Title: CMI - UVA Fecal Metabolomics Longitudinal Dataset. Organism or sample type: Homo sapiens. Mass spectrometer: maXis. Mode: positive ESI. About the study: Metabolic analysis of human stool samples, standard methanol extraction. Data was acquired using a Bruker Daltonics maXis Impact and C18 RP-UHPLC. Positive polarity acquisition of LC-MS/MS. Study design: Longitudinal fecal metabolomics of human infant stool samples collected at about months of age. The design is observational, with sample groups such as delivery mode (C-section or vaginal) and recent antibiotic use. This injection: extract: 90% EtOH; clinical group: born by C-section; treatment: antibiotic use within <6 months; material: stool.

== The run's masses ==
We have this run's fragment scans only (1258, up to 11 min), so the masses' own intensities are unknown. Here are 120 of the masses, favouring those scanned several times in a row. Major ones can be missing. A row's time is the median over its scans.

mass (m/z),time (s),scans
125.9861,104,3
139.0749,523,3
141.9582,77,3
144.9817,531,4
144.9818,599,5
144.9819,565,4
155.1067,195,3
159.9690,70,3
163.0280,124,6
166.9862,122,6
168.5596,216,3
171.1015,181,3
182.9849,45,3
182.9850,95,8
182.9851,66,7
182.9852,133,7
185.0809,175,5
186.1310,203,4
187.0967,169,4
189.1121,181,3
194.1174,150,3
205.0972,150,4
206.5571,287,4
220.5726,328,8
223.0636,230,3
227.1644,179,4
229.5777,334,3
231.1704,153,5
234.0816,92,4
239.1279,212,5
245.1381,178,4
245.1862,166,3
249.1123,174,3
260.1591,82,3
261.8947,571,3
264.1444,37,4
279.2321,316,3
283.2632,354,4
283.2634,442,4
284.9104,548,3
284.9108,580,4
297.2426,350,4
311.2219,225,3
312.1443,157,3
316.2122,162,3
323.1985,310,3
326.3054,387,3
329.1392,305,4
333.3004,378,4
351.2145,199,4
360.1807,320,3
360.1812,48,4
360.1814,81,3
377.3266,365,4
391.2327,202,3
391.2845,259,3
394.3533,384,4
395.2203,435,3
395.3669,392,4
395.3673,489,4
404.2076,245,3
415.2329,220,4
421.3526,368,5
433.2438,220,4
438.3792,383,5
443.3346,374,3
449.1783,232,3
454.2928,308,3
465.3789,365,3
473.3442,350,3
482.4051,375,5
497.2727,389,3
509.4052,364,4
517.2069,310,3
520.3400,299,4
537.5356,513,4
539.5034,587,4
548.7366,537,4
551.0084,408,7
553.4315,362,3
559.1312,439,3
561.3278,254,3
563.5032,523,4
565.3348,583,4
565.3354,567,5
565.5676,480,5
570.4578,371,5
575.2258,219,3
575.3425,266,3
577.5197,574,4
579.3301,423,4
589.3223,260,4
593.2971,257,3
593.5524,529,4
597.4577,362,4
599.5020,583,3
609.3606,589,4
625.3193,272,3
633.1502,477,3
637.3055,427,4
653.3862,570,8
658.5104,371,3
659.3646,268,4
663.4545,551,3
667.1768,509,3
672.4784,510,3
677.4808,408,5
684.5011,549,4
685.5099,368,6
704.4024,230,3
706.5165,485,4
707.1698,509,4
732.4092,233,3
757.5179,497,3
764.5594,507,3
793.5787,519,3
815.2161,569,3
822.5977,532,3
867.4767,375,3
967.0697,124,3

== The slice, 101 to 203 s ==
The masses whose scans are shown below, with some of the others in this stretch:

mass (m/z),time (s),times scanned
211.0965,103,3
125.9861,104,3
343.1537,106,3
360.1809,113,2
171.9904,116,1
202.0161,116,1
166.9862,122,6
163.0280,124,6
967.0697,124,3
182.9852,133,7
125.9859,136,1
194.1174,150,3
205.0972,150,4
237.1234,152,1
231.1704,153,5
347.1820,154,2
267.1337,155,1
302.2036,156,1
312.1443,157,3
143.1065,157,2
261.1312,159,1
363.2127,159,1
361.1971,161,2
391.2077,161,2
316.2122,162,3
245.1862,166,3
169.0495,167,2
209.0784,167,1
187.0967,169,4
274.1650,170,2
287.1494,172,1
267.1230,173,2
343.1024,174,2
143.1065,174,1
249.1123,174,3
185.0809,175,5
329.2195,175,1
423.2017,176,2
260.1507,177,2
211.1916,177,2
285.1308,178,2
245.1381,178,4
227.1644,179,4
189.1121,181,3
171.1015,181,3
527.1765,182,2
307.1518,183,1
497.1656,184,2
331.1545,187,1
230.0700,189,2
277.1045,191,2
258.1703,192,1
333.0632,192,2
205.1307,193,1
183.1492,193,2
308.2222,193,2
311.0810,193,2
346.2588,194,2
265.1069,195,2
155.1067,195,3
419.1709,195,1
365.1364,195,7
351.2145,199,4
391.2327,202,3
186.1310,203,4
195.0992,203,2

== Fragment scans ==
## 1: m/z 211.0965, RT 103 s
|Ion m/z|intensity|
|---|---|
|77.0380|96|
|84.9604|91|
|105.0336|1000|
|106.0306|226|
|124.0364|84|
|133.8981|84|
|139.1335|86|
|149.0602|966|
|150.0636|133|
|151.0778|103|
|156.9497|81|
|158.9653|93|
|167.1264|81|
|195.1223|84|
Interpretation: Likely 2-(2-Hydroxyethoxy)ethyl benzoate, O=C(OCCOCCO)c1ccccc1 (C11H14O4, [M+H]+). (p = 0.77). Likely class: Benzene and substituted derivatives. This scan alone may not settle the call.
Fragment ions: 149.0602 = C9H9O2+ loss of C2H6O2; 105.0336 = C7H5O+ benzoyl; 77.0380 = C6H5+ phenyl
Candidates for C11H14O4 [M+H]+, with the chance of each: 2-(2-Hydroxyethoxy)ethyl benzoate, O=C(OCCOCCO)c1ccccc1 (0.77); none of these (0.23)

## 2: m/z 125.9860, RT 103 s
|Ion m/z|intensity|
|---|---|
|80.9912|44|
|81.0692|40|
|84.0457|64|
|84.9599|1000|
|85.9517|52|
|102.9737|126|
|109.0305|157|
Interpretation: Reads as calcium adduct ion (CaC3H4NO2+). (p = 0.65)

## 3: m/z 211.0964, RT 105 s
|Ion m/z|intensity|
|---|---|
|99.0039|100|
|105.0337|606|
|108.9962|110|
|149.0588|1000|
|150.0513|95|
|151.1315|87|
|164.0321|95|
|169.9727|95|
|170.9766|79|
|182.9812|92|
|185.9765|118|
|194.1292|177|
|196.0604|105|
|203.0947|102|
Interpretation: Ion C11H15O4+, likely [M+H]+ of C11H14O4; structure open. (p = 0.87).
Fragment ions: 149.0588 = C9H9O2+ loss of C2H6O2; 105.0337 = C7H5O+
Candidates for C11H14O4 [M+H]+, with the chance of each: 2-(2-Hydroxyethoxy)ethyl benzoate, O=C(OCCOCCO)c1ccccc1 (0.49); 2-(methoxymethoxy)ethyl benzoate, COCOCCOC(=O)c1ccccc1 (0.05); none of these (0.46)

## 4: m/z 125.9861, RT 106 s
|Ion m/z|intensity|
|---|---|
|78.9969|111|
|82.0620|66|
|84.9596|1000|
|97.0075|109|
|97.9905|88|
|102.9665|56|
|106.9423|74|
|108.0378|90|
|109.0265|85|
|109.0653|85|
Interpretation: Likely inorganic or metal-containing ion. (p = 0.80)

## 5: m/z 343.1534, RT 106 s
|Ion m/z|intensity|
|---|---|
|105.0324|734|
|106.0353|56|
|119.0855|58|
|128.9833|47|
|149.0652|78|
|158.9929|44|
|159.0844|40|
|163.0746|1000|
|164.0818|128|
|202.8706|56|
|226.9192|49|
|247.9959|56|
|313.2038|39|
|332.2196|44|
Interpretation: [M+H]+ of C20H22O5; a weak lead is Di(propylene glycol) dibenzoate, CC(COCC(C)OC(=O)c1ccccc1)OC(=O)c1ccccc1 or something close to it. This scan alone may not settle the call. (p = 0.69).
Fragment ions: 164.0818 = C10H12O2+•; 163.0746 = C10H11O2+; 119.0855 = C9H11+; 105.0324 = C7H5O+
Candidates for C20H22O5 [M+H]+, with the chance of each: Di(propylene glycol) dibenzoate, CC(COCC(C)OC(=O)c1ccccc1)OC(=O)c1ccccc1 (0.40); 2-(2-benzoyloxypropoxy)propyl benzoate, CC(COC(=O)c1ccccc1)OCC(C)OC(=O)c1ccccc1 (0.10); 3-(3-benzoyloxypropoxy)propyl benzoate, O=C(OCCCOCCCOC(=O)c1ccccc1)c1ccccc1 (0.07); 3-(2-benzoyloxypropoxy)propyl benzoate, CC(COCCCOC(=O)c1ccccc1)OC(=O)c1ccccc1 (0.03); none of these (0.40)

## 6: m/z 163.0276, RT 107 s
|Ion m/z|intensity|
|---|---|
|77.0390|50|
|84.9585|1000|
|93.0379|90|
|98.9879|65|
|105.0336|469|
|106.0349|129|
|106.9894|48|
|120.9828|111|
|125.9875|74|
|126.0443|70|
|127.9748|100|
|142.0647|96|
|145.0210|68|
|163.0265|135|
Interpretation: Likely inorganic or metal-containing ion. (p = 0.80)

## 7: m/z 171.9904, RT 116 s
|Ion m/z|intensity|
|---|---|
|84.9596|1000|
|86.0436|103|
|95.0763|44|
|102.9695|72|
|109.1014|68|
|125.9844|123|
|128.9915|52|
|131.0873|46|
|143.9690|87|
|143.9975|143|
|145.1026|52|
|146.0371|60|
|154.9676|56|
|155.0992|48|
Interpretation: Likely inorganic or metal-containing ion. (p = 0.80)

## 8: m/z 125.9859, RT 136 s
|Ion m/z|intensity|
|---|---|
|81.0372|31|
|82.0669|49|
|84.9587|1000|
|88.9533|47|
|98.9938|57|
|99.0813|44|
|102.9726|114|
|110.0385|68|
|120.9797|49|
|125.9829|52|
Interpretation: Reads as calcium adduct ion (CaC3H4NO2+). (p = 0.65)

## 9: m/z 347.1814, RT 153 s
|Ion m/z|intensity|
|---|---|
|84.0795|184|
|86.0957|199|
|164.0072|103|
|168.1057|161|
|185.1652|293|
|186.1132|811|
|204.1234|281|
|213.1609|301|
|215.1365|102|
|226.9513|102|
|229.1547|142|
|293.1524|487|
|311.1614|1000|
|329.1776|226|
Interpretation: Best ion formula, uncertain: C15H27N2O7+. This scan alone may not settle the call.

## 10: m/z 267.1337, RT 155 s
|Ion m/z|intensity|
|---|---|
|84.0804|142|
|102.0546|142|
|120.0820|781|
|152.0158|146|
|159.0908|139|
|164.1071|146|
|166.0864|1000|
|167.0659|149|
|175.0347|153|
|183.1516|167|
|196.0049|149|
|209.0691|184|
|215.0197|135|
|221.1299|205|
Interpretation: Best ion formula, uncertain: C13H19N2O4+.

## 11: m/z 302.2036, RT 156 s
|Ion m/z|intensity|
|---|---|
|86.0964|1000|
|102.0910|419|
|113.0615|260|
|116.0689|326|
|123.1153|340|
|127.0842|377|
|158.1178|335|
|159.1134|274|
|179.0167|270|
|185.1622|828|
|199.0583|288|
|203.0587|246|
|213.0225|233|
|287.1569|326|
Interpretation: Small ions: 102.0910 C5H12NO+, 86.0964 C5H12N+. Commonly read as 86.0964 (leucine or isoleucine immonium), though other structures fit.

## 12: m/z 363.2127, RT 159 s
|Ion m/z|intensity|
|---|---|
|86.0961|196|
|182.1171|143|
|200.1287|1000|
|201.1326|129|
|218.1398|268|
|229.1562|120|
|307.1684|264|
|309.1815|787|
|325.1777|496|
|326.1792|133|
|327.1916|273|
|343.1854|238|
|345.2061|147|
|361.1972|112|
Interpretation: Precursor loses 2 H2O to 327.1916. Small ions: 86.0961 C5H12N+. Commonly read as 86.0961 (leucine or isoleucine immonium), though other structures fit.

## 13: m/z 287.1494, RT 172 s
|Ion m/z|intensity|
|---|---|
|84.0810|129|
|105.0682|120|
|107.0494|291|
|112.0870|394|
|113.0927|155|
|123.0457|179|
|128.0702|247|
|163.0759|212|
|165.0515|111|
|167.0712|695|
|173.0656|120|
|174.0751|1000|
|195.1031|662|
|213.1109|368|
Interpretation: Small ions: 128.0702 C6H10NO2+, 112.0870 C5H10N3+, 84.0810 C5H10N+.

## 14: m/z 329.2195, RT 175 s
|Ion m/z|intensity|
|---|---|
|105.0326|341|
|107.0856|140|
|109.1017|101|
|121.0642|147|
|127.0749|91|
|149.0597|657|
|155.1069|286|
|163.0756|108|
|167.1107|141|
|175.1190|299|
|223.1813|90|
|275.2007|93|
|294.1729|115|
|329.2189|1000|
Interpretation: Best ion formula, uncertain: C15H29N4O4+. This scan alone may not settle the call. (p = 0.52).
Fragment ions: 329.2189 = C15H29N4O4+ (precursor); 175.1190 = C6H15N4O2+; 163.0756 = C10H11O2+; 155.1069 = C9H15O2+; 149.0597 = C9H9O2+; 127.0749 = C7H11O2+; 121.0642 = C8H9O+; 109.1017 = C8H13+; 107.0856 = C8H11+; 105.0326 = C7H5O+

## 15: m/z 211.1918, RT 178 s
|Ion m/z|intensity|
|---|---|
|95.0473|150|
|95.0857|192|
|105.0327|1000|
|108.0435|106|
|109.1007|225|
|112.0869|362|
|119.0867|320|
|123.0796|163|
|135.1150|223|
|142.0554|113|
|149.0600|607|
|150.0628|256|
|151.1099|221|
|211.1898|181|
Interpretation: Small ions: 112.0869 C5H10N3+.

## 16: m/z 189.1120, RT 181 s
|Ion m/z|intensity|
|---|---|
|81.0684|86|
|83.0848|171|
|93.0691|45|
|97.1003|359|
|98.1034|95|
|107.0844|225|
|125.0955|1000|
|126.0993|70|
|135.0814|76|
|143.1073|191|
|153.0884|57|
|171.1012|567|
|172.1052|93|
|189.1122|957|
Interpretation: Tentatively Azelaic acid, O=C(O)CCCCCCCC(=O)O (C9H16O4, [M+H]+). (p = 0.64). Likely class: Fatty Acyls. This scan alone may not settle the call.
Fragment ions: 189.1122 = C9H17O4+ (precursor); 171.1012 = C9H15O3+ loss of H2O; 143.1073 = C8H15O2+ loss of CH2O2; 125.0955 = C8H13O+ loss of CH2O2 + H2O; 107.0844 = C8H11+; 97.1003 = C7H13+ loss of C2H4O4; 93.0691 = C7H9+; 83.0848 = C6H11+
Candidates for C9H16O4 [M+H]+, with the chance of each: Azelaic acid, O=C(O)CCCCCCCC(=O)O (0.64); none of these (0.36)

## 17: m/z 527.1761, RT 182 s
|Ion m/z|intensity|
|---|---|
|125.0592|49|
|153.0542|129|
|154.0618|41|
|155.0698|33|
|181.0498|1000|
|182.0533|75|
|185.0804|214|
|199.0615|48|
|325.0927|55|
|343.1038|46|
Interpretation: [M+H]+ of C24H30O13; a weak lead is COc1cc(C(=O)OCC2OC(Oc3cc(OC)c(OC)c(OC)c3)C(O)C(O)C2O)cc(OC)c1O or something close to it. (p = 0.53).
Fragment ions: 185.0804 = C9H13O4+; 181.0498 = C9H9O4+; 153.0542 = C8H9O3+; 125.0592 = C7H9O2+
Candidates for C24H30O13 [M+H]+, with the chance of each: COc1cc(C(=O)OCC2OC(Oc3cc(OC)c(OC)c(OC)c3)C(O)C(O)C2O)cc(OC)c1O (0.12); COc1cc(OC)c(OC2OC(COC(=O)c3cc(OC)c(O)c(OC)c3)C(O)C(O)C2O)c(OC)c1 (in silico) (0.04); none of these (0.84)

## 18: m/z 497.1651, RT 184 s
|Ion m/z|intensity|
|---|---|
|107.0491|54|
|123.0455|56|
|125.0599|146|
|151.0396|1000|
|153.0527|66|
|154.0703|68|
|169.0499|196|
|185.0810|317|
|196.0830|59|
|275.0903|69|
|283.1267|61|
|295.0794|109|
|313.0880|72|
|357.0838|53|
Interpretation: Composition C23H29O12+; not identified further. This scan alone may not settle the call.

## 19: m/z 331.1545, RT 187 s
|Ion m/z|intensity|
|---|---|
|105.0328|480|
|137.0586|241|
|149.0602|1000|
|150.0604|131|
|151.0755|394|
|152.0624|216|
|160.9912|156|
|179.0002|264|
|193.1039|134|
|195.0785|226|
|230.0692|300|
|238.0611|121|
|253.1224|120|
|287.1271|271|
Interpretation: Best ion formula, uncertain: C19H23O5+. (p = 0.55).
Fragment ions: 287.1271 = C17H19O4+ loss of C2H4O; 253.1224 = C17H17O2+ loss of C2H6O3; 152.0624 = C12H8+•; 151.0755 = C9H11O2+; 149.0602 = C9H9O2+; 137.0586 = C8H9O2+; 105.0328 = C7H5O+

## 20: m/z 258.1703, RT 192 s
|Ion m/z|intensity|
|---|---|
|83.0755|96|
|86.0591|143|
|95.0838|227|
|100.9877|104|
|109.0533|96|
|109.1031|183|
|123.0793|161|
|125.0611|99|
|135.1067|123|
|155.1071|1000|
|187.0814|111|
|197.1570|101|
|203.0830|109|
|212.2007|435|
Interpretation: Best ion formula, uncertain: C13H24NO4+.

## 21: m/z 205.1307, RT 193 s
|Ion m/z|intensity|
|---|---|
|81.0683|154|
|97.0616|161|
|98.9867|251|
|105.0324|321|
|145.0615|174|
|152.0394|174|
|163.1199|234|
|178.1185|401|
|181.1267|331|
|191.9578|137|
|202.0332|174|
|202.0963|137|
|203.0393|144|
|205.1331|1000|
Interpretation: Precursor loses HCN to 178.1185, C2H2O to 163.1199.

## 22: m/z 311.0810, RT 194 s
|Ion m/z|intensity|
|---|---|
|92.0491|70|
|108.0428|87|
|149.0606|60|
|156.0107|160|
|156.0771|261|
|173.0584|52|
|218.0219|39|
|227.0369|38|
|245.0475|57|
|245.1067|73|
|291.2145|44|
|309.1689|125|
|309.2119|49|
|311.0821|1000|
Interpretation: Small ions: 92.0491 C6H6N+.

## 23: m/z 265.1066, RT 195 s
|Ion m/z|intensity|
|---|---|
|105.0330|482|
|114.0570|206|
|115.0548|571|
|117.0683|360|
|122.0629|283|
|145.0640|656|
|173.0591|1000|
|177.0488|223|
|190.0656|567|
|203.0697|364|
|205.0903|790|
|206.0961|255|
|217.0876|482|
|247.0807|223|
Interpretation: Composition C14H17O5+; not identified further. This scan alone may not settle the call. Some main peaks are unassigned, so the spectrum may be mixed.

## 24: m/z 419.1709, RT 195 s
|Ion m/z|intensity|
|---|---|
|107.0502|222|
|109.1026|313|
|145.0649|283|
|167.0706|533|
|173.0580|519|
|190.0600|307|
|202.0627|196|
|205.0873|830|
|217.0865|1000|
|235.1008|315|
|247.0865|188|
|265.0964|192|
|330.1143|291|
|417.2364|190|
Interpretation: Composition C22H27O8+; not identified further.

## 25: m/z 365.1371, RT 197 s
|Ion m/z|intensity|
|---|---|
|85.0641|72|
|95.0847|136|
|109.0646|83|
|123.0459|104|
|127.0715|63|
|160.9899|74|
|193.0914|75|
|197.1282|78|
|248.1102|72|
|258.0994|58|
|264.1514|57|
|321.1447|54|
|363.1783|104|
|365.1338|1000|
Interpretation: Best ion formula, uncertain: C20H22NaO5+. This scan alone may not settle the call.

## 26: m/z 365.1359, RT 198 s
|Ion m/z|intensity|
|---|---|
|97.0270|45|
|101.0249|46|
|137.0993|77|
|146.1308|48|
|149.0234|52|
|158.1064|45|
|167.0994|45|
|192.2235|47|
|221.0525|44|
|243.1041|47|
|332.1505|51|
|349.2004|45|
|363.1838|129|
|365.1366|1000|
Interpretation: Best ion formula, uncertain: C20H22NaO5+.

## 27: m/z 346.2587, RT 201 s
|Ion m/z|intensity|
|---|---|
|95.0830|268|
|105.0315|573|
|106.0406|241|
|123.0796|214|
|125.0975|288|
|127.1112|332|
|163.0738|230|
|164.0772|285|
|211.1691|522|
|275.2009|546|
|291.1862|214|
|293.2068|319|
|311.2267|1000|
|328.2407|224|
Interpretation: Best ion formula, uncertain: C18H36NO5+. Some main peaks are unassigned, so the spectrum may be mixed.

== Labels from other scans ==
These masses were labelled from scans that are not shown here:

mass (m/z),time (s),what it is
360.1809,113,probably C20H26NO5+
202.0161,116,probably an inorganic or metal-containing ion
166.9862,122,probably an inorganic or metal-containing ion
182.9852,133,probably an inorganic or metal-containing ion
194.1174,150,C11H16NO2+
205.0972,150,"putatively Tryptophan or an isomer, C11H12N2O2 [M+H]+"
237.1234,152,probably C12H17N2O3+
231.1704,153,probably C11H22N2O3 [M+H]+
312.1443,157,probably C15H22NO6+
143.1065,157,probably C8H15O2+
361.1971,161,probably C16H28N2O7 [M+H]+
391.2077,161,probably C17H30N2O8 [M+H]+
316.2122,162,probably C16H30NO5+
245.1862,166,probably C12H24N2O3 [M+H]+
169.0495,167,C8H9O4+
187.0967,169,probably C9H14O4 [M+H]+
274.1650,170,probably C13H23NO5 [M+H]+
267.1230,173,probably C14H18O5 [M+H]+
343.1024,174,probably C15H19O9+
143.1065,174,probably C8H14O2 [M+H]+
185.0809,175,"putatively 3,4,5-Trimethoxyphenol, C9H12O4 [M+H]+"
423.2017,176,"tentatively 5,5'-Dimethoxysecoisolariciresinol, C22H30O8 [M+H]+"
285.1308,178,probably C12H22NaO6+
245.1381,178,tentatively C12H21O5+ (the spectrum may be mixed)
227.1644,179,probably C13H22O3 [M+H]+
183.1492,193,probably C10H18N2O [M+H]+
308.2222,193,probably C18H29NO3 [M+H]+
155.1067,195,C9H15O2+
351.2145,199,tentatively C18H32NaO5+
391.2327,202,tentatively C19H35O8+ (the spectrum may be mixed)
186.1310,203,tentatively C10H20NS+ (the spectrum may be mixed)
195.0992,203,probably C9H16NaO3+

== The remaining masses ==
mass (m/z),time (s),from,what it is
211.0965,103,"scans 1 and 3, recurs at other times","likely 2-(2-Hydroxyethoxy)ethyl benzoate, C11H14O4 [M+H]+, usually a lab contaminant (perhaps background, or a peak's tail)"
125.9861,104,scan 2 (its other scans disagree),probably a calcium adduct ion
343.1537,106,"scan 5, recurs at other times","tentatively Di(propylene glycol) dibenzoate or an isomer, C20H22O5 [M+H]+, usually a lab contaminant (perhaps background, or a peak's tail)"
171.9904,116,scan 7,probably an inorganic or metal-containing ion
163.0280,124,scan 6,probably an inorganic or metal-containing ion
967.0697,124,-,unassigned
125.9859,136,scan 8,probably a calcium adduct ion
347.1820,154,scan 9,tentatively C15H27N2O7+
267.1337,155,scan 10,tentatively C13H19N2O4+
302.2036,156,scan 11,unassigned
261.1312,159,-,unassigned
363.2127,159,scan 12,unassigned
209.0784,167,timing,probably [M+Na]+ of the molecule that gives 187.0967 (C9H14O4)
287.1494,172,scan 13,unassigned
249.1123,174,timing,probably [M+H-H2O]+ of the molecule that gives 267.1230 (C14H18O5)
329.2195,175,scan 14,tentatively C15H29N4O4+
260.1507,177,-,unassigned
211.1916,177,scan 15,unassigned
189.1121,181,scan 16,"tentatively Azelaic acid, C9H16O4 [M+H]+"
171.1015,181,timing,probably [M+H-H2O]+ of the molecule that gives 189.1121 (tentatively Azelaic acid)
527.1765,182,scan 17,"tentatively COc1cc(C(=O)OCC2OC(Oc3cc(OC)c(OC)c(OC)c3)C(O)C(O)C2O)cc(OC)c1O or an isomer, C24H30O13 [M+H]+"
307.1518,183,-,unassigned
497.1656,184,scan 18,probably C23H29O12+
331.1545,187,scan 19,tentatively C19H23O5+
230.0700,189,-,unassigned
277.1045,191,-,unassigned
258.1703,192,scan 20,tentatively C13H24NO4+
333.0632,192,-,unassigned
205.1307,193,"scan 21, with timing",probably [M+Na]+ of the molecule that gives 183.1492 (C10H18N2O)
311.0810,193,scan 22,unassigned
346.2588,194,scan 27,tentatively C18H36NO5+ (the spectrum may be mixed)
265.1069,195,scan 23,probably C14H17O5+ (the spectrum may be mixed)
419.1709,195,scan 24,probably C22H27O8+
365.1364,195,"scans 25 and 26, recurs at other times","tentatively C20H22NaO5+ (perhaps background, or a peak's tail)"

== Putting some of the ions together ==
- At 169 s, 2 masses probably come from one molecule, C9H14O4: 187.0967 [M+H]+ and 209.0784 [M+Na]+.
- At 173 s, 2 masses probably come from one molecule, C14H18O5: 267.1230 [M+H]+ and 249.1123 [M+H-H2O]+.
- At 181 s, 2 masses probably come from one molecule, tentatively Azelaic acid (C9H16O4): 189.1121 [M+H]+ and 171.1015 [M+H-H2O]+.
- At 193 s, 2 masses probably come from one molecule, C10H18N2O: 183.1492 [M+H]+ and 205.1307 [M+Na]+.